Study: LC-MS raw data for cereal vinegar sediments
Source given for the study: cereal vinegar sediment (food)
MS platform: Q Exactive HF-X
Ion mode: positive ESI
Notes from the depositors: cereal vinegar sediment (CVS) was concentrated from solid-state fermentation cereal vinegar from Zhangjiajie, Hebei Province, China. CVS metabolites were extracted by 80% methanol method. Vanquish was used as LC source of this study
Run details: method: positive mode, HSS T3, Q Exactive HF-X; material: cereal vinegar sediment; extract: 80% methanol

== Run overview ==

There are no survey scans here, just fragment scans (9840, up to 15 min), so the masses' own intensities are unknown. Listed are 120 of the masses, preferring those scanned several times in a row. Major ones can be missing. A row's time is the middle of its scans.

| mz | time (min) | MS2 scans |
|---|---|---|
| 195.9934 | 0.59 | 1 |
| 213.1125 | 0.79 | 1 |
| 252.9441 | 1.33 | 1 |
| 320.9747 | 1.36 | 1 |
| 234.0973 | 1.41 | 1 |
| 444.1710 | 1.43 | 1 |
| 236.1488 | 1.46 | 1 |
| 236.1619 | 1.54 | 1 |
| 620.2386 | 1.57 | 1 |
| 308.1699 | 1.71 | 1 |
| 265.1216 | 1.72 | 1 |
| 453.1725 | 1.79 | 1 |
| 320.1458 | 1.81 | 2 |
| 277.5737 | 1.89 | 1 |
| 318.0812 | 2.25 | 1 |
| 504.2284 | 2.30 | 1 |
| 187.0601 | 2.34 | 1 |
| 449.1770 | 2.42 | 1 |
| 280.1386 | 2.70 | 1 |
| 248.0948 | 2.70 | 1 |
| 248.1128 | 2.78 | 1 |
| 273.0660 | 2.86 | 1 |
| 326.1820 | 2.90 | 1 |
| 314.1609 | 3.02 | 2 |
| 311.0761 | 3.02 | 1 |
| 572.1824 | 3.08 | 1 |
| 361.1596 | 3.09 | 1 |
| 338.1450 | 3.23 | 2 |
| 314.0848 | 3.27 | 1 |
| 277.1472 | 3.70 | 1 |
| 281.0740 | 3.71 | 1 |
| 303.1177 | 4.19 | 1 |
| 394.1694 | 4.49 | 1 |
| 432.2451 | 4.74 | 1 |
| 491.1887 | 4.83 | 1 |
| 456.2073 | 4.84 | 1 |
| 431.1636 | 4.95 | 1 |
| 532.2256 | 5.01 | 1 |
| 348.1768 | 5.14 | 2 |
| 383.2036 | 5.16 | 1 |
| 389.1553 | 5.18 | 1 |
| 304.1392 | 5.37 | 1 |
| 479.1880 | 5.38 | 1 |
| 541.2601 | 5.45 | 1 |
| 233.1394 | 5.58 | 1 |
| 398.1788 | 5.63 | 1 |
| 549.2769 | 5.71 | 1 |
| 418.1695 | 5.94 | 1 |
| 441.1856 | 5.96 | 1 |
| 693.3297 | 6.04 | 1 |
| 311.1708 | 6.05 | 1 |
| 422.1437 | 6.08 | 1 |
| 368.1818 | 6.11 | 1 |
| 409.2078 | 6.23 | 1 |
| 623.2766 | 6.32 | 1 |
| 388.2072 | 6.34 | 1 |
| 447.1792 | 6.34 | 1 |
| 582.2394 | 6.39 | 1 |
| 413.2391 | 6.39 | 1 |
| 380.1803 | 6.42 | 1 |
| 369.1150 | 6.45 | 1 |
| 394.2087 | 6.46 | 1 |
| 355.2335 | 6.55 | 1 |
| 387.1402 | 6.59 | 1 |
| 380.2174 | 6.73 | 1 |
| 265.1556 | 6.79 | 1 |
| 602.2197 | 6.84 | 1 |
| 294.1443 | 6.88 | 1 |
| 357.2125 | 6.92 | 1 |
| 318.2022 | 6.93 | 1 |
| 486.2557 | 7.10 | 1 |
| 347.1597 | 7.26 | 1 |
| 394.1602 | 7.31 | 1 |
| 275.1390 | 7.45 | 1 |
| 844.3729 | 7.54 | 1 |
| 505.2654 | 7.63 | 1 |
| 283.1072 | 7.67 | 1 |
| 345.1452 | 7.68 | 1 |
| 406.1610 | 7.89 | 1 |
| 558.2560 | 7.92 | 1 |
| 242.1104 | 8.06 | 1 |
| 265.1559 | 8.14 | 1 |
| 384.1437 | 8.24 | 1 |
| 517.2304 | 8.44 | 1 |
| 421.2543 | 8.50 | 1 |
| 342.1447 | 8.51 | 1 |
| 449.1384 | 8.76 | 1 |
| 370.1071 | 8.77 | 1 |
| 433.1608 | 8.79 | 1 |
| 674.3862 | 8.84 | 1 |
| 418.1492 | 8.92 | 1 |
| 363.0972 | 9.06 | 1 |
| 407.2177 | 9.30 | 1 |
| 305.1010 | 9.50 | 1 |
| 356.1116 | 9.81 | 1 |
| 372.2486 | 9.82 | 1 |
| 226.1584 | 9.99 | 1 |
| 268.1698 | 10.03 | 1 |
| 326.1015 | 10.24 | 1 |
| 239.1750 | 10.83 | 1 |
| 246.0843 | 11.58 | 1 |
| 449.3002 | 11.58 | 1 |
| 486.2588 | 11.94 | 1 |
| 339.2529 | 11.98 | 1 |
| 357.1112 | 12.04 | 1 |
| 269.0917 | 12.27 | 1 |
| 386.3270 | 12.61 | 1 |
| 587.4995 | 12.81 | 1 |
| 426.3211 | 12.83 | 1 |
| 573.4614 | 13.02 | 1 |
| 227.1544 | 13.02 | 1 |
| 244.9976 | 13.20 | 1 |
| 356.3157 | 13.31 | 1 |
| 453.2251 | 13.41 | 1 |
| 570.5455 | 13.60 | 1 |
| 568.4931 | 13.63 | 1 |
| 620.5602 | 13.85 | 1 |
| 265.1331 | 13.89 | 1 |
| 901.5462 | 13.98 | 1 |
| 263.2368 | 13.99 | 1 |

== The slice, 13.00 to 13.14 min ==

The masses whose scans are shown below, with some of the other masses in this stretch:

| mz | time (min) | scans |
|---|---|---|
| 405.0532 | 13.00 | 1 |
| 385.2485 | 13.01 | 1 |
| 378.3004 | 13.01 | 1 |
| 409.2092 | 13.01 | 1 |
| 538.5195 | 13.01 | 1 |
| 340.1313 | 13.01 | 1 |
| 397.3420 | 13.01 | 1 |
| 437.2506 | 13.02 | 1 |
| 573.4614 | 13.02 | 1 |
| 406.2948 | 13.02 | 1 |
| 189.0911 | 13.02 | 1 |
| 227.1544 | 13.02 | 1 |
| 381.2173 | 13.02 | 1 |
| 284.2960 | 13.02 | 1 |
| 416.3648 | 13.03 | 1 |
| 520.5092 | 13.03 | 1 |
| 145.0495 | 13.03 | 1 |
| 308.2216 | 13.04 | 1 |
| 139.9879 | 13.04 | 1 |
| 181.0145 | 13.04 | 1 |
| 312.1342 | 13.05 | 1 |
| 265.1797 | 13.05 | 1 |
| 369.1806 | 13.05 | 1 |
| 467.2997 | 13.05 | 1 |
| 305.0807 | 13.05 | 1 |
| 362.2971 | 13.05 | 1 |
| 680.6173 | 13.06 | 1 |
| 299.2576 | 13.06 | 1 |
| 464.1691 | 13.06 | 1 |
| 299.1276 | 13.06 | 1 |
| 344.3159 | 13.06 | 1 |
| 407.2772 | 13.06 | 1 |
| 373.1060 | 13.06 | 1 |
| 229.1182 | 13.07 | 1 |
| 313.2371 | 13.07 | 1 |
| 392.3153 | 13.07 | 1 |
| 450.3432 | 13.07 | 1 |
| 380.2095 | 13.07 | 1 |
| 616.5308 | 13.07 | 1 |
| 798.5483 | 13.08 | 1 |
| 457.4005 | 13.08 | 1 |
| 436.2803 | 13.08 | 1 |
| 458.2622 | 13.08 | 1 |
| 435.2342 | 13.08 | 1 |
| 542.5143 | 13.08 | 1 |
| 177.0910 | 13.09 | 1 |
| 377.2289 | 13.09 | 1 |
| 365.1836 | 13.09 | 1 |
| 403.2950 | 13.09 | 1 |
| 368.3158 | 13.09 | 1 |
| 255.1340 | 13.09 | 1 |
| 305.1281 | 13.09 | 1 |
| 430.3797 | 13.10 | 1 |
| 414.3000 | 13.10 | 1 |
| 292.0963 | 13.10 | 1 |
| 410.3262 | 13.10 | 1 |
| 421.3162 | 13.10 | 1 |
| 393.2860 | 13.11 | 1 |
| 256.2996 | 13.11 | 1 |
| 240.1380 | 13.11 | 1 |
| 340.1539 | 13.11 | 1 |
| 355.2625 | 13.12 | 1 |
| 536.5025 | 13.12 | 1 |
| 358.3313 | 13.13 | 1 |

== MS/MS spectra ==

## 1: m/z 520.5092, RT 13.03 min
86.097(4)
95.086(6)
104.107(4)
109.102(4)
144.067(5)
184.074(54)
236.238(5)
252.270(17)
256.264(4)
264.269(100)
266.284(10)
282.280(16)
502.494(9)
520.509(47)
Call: The ion is best explained as C34H66NO2+.
Peak assignments: 86.097 C5H12N+ | 95.086 C7H11+ | 104.107 C5H14NO+ | 109.102 C8H13+ | 236.238 C16H30N+ | 252.270 C17H34N+ | 264.269 C18H34N+ | 282.280 C18H36NO+ | 520.509 precursor

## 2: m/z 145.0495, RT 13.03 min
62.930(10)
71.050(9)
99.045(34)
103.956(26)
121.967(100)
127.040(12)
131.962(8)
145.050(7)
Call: Ion formula C6H9O4+; adduct and structure open. Some main peaks are unassigned, so the spectrum may be mixed.

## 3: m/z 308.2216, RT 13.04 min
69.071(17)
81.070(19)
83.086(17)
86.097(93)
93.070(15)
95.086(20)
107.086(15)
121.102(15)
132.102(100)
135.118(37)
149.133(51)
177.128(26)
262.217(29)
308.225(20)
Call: Ion formula C18H30NO3+; adduct and structure open. Likely class: Carboxylic acids and derivatives.
Peak assignments: 69.071 C5H9+ | 81.070 C6H9+ | 83.086 C6H11+ | 86.097 C5H12N+ | 93.070 C7H9+ | 95.086 C7H11+ | 107.086 C8H11+ | 121.102 C9H13+ | 132.102 C6H14NO2+ | 135.118 C10H15+ | 149.133 C11H17+ | 177.128 C12H17O+ | 262.217 C17H28NO+ | 308.225 precursor

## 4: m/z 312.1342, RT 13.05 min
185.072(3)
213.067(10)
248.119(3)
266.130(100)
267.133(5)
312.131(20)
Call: Ion C17H18N3O3+, likely [M+H]+ of C17H17N3O3; structure open.
Possible structures for C17H17N3O3 [M+H]+ (probability): CC(C)C(NC(=O)c1cc2c(cn1)[nH]c1ccccc12)C(=O)O, p=0.31 | CC(C)C(NC(=O)c1nccc2c1[nH]c1ccccc12)C(=O)O (in silico), p=0.09 | other, p=0.60
Peak assignments: 213.067 C12H9N2O2+ | 266.130 C16H16N3O+

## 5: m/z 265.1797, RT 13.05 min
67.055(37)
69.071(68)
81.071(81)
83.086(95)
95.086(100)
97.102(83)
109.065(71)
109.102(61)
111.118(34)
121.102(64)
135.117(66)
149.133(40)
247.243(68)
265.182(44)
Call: Ion formula C16H25O3+; adduct and structure open.
Peak assignments: 67.055 C5H7+ | 69.071 C5H9+ | 81.071 C6H9+ | 83.086 C6H11+ | 95.086 C7H11+ | 97.102 C7H13+ | 109.065 C7H9O+ | 109.102 C8H13+ | 111.118 C8H15+ | 121.102 C9H13+ | 135.117 C10H15+ | 149.133 C11H17+ | 265.182 precursor

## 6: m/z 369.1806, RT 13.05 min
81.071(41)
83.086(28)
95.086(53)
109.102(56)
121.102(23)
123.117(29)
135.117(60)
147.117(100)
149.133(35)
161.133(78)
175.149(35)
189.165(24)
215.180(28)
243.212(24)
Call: Best ion formula, uncertain: C21H25N2O4+. Another ion of the same compound would help confirm this.
Peak assignments: 81.071 C6H9+ | 83.086 C6H11+ | 95.086 C7H11+ | 109.102 C8H13+ | 121.102 C9H13+ | 123.117 C9H15+ | 135.117 C10H15+ | 147.117 C11H15+ | 149.133 C11H17+ | 161.133 C12H17+ | 175.149 C13H19+ | 189.165 C14H21+

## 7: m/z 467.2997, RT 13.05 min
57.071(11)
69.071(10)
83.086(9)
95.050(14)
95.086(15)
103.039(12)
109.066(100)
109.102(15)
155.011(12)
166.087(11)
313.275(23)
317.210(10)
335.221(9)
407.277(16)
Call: By mass alone: 109.102 C8H13+, 109.066 C7H9O+, 103.039 C4H7O3+, 95.086 C7H11+, 95.050 C6H7O+, 83.086 C6H11+, 69.071 C5H9+.

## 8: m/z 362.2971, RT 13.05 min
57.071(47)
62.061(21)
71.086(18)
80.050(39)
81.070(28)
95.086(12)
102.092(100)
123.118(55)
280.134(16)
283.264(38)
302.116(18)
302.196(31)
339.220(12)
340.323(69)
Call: By mass alone: 123.118 C9H15+, 102.092 C5H12NO+, 95.086 C7H11+, 81.070 C6H9+, 80.050 C5H6N+, 71.086 C5H11+, 62.061 C2H8NO+.

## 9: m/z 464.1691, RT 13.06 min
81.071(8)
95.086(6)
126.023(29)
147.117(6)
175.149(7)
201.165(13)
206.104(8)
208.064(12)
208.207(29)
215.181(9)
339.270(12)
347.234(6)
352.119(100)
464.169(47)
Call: Formula candidates: C18H30N3O9S+ 0.41. By mass alone: 147.117 C11H15+, 95.086 C7H11+, 81.071 C6H9+.

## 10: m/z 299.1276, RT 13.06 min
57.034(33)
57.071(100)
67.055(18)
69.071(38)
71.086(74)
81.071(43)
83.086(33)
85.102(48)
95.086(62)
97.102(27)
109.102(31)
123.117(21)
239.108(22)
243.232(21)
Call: Ion formula C18H19O4+; adduct and structure open.
Peak assignments: 57.034 C3H5O+ | 57.071 C4H9+ | 67.055 C5H7+ | 69.071 C5H9+ | 71.086 C5H11+ | 81.071 C6H9+ | 83.086 C6H11+ | 85.102 C6H13+ | 95.086 C7H11+ | 97.102 C7H13+ | 109.102 C8H13+ | 239.108 C16H15O2+

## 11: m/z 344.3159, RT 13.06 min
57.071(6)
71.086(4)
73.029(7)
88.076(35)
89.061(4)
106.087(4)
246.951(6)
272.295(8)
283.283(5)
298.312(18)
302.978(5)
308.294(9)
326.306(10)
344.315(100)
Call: Ion formula C20H42NO3+; adduct and structure open.
Peak assignments: 57.071 C4H9+ | 71.086 C5H11+ | 73.029 C3H5O2+ | 88.076 C4H10NO+ | 106.087 C4H12NO2+ | 272.295 C17H38NO+ | 298.312 C19H40NO+ | 326.306 C20H40NO2+ | 344.315 precursor

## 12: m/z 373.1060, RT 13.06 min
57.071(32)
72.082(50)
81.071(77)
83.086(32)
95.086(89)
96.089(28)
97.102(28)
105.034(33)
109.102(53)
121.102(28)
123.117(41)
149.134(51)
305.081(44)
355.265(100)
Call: Best ion formula, uncertain: C23H17O5+. This scan alone may not settle the call.

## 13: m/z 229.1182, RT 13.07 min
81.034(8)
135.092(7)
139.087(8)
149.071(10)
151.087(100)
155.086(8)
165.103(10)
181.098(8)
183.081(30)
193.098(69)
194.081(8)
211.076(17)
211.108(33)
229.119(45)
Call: Ion C10H17N2O4+, likely [M+H]+ of C10H16N2O4; structure open. Likely class: Diazines.
Peak assignments: 81.034 C5H5O+ | 135.092 C8H11N2+ | 139.087 C7H11N2O+ | 149.071 C8H9N2O+ | 151.087 C8H11N2O+ | 165.103 C9H13N2O+ | 181.098 C9H13N2O2+ | 193.098 C10H13N2O2+ | 194.081 C10H12NO3+ | 211.108 C10H15N2O3+ | 229.119 precursor

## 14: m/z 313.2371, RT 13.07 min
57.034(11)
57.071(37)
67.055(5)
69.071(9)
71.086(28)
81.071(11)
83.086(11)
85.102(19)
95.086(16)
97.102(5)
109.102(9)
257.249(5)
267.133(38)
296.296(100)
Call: Ion C18H33O4+, likely [M+H]+ of C18H32O4; structure open.

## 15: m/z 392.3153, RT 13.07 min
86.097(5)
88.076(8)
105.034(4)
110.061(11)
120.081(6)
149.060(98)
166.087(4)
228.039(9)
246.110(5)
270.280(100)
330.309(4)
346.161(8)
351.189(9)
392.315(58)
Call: By mass alone: 120.081 C8H10N+, 110.061 C6H8NO+, 88.076 C4H10NO+, 86.097 C5H12N+.

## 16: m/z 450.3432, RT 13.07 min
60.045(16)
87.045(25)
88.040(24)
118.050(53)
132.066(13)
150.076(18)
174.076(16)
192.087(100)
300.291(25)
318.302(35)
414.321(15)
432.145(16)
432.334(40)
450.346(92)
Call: Ion C23H48NO7+, likely [M+H]+ of C23H47NO7; structure open.
Peak assignments: 60.045 C2H6NO+ | 87.045 C4H7O2+ | 88.040 C3H6NO2+ | 118.050 C4H8NO3+ | 132.066 C5H10NO3+ | 150.076 C5H12NO4+ | 174.076 C7H12NO4+ | 192.087 C7H14NO5+ | 300.291 C18H38NO2+ | 318.302 C18H40NO3+ | 432.334 C23H46NO6+ | 450.346 precursor

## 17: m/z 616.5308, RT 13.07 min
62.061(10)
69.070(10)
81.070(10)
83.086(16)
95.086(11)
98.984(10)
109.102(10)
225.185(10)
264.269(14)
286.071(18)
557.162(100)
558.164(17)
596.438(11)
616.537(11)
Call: By mass alone: 109.102 C8H13+, 95.086 C7H11+, 83.086 C6H11+, 81.070 C6H9+, 69.070 C5H9+.

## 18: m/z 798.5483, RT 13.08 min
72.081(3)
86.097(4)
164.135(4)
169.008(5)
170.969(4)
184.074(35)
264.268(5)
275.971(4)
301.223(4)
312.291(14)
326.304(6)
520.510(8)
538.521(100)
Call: Ion C40H81NO12P+, likely [M+H]+ of C40H80NO12P; structure open.
Peak assignments: 86.097 C5H12N+ | 170.969 C2H4O7P+ | 184.074 C5H15NO4P+ | 312.291 C19H38NO2+ | 520.510 C34H66NO2+ | 538.521 C34H68NO3+

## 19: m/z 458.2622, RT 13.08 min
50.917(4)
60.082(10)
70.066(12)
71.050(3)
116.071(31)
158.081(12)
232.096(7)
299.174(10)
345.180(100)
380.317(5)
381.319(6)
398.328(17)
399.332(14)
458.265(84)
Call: Formula candidates: C23H37N3NaO5+ 0.14. By mass alone: 116.071 C5H10NO2+, 70.066 C4H8N+, 60.082 C3H10N+.

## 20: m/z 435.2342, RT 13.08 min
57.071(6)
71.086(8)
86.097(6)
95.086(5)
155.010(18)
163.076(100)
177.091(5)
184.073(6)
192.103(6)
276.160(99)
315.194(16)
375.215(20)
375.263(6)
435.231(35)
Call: Losses from the precursor: C2H4O2 to 375.215. By mass alone: 95.086 C7H11+, 86.097 C5H12N+, 71.086 C5H11+, 57.071 C4H9+.

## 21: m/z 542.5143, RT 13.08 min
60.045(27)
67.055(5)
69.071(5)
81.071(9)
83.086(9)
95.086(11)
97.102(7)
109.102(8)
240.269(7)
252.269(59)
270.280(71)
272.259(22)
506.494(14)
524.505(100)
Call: Ion C33H68NO4+, likely [M+H]+ of C33H67NO4; structure open. Likely class: Sphingolipids.
Peak assignments: 60.045 C2H6NO+ | 67.055 C5H7+ | 69.071 C5H9+ | 81.071 C6H9+ | 83.086 C6H11+ | 95.086 C7H11+ | 97.102 C7H13+ | 109.102 C8H13+ | 240.269 C16H34N+ | 252.269 C17H34N+ | 270.280 C17H36NO+ | 272.259 C16H34NO2+ | 506.494 C33H64NO2+ | 524.505 C33H66NO3+

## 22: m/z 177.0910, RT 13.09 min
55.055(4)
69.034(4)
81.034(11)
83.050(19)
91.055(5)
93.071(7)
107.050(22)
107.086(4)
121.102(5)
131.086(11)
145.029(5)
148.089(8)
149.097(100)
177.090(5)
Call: Ion formula C11H13O2+; adduct and structure open.
Peak assignments: 55.055 C4H7+ | 69.034 C4H5O+ | 81.034 C5H5O+ | 83.050 C5H7O+ | 91.055 C7H7+ | 93.071 C7H9+ | 107.050 C7H7O+ | 107.086 C8H11+ | 121.102 C9H13+ | 131.086 C10H11+ | 149.097 C10H13O+ | 177.090 precursor

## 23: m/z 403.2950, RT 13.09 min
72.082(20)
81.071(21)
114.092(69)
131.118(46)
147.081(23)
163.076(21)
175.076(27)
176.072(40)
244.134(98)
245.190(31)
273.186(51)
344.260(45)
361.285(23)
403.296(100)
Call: Best ion formula, uncertain: C24H39N2O3+.
Peak assignments: 72.082 C4H10N+ | 81.071 C6H9+ | 114.092 C6H12NO+ | 131.118 C6H15N2O+ | 147.081 C10H11O+ | 163.076 C10H11O2+ | 175.076 C11H11O2+ | 176.072 C10H10NO2+ | 244.134 C15H18NO2+ | 273.186 C18H25O2+ | 344.260 C22H34NO2+ | 403.296 precursor

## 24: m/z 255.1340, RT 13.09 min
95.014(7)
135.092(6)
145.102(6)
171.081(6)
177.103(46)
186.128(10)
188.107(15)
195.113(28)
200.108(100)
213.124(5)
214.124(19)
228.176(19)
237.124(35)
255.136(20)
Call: Ion C12H19N2O4+, likely [M+H]+ of C12H18N2O4; structure open.

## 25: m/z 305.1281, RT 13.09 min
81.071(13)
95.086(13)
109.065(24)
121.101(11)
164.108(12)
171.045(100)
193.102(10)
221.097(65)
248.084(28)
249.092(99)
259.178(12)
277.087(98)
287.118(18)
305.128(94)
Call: Losses from the precursor: H2O to 287.118. By mass alone: 164.108 C10H14NO+, 121.101 C9H13+, 109.065 C7H9O+, 95.086 C7H11+, 81.071 C6H9+.

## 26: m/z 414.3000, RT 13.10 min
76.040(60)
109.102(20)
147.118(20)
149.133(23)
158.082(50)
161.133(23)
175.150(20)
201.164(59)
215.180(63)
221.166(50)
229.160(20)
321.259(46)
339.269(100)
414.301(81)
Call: Ion formula C26H40NO3+; adduct and structure open. Likely class: Steroids and steroid derivatives.
Peak assignments: 76.040 C2H6NO2+ | 109.102 C8H13+ | 147.118 C11H15+ | 149.133 C11H17+ | 158.082 C7H12NO3+ | 161.133 C12H17+ | 175.150 C13H19+ | 201.164 C15H21+ | 215.180 C16H23+ | 229.160 C16H21O+ | 321.259 C24H33+ | 339.269 C24H35O+ | 414.301 precursor

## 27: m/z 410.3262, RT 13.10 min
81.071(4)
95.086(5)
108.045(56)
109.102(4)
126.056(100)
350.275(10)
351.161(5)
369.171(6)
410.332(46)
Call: Best ion formula, uncertain: C24H44NO4+.
Peak assignments: 95.086 C7H11+ | 108.045 C6H6NO+ | 109.102 C8H13+ | 126.056 C6H8NO2+ | 410.332 precursor

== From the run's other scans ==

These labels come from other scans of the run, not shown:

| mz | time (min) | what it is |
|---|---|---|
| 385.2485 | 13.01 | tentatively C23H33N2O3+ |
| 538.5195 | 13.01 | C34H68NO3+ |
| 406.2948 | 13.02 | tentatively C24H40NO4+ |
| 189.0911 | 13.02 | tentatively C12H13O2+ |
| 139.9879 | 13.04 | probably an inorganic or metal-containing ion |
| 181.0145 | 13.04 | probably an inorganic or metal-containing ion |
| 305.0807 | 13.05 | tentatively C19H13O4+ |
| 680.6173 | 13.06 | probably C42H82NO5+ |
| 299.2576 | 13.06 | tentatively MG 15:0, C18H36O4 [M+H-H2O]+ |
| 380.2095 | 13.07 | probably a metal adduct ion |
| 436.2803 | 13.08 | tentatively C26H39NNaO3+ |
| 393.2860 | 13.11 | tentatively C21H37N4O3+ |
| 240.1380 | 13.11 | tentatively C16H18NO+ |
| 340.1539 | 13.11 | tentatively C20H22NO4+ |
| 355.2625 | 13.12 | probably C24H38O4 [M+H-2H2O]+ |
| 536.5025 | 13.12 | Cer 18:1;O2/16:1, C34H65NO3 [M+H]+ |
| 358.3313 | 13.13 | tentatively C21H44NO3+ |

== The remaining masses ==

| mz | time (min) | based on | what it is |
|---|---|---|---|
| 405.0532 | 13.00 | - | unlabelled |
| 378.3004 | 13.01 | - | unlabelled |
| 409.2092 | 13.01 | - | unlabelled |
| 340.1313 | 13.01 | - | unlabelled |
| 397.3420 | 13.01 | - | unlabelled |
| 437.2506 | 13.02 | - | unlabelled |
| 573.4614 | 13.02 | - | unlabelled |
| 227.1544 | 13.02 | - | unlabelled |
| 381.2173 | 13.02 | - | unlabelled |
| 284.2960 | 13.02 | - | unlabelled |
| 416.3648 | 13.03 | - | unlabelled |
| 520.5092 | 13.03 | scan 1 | C34H66NO2+ |
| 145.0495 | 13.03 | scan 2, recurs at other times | probably C6H9O4+ (the spectrum may be mixed) (perhaps background, or a peak's tail) |
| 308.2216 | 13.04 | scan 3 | C18H30NO3+ |
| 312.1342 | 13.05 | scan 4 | probably C17H17N3O3 [M+H]+ |
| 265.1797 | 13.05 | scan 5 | C16H25O3+ |
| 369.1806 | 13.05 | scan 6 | tentatively C21H25N2O4+ |
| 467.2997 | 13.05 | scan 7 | unlabelled |
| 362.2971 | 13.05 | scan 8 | unlabelled |
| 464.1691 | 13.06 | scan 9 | unlabelled |
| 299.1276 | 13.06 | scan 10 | C18H19O4+ |
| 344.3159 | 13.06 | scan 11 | C20H42NO3+ |
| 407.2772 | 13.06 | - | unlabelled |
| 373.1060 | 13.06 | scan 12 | tentatively C23H17O5+ |
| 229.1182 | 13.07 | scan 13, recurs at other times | probably C10H16N2O4 [M+H]+ (perhaps background, or a peak's tail) |
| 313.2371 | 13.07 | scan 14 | probably C18H32O4 [M+H]+ |
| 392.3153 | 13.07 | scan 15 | unlabelled |
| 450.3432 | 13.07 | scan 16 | probably C23H47NO7 [M+H]+ |
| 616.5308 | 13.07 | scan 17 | unlabelled |
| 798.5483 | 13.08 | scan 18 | probably C40H80NO12P [M+H]+ |
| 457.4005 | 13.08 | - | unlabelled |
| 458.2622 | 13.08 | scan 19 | unlabelled |
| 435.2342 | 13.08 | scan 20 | unlabelled |
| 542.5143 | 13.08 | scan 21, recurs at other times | probably C33H67NO4 [M+H]+ (perhaps background, or a peak's tail) |
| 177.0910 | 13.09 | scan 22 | C11H13O2+ |
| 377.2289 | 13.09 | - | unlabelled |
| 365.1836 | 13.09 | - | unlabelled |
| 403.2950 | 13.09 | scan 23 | tentatively C24H39N2O3+ |
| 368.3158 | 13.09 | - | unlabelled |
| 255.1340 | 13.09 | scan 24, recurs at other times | probably C12H18N2O4 [M+H]+ (perhaps background, or a peak's tail) |
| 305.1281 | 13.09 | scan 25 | unlabelled |
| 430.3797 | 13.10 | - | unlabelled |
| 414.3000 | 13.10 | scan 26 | C26H40NO3+ |
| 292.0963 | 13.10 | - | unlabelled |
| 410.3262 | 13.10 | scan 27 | tentatively C24H44NO4+ |
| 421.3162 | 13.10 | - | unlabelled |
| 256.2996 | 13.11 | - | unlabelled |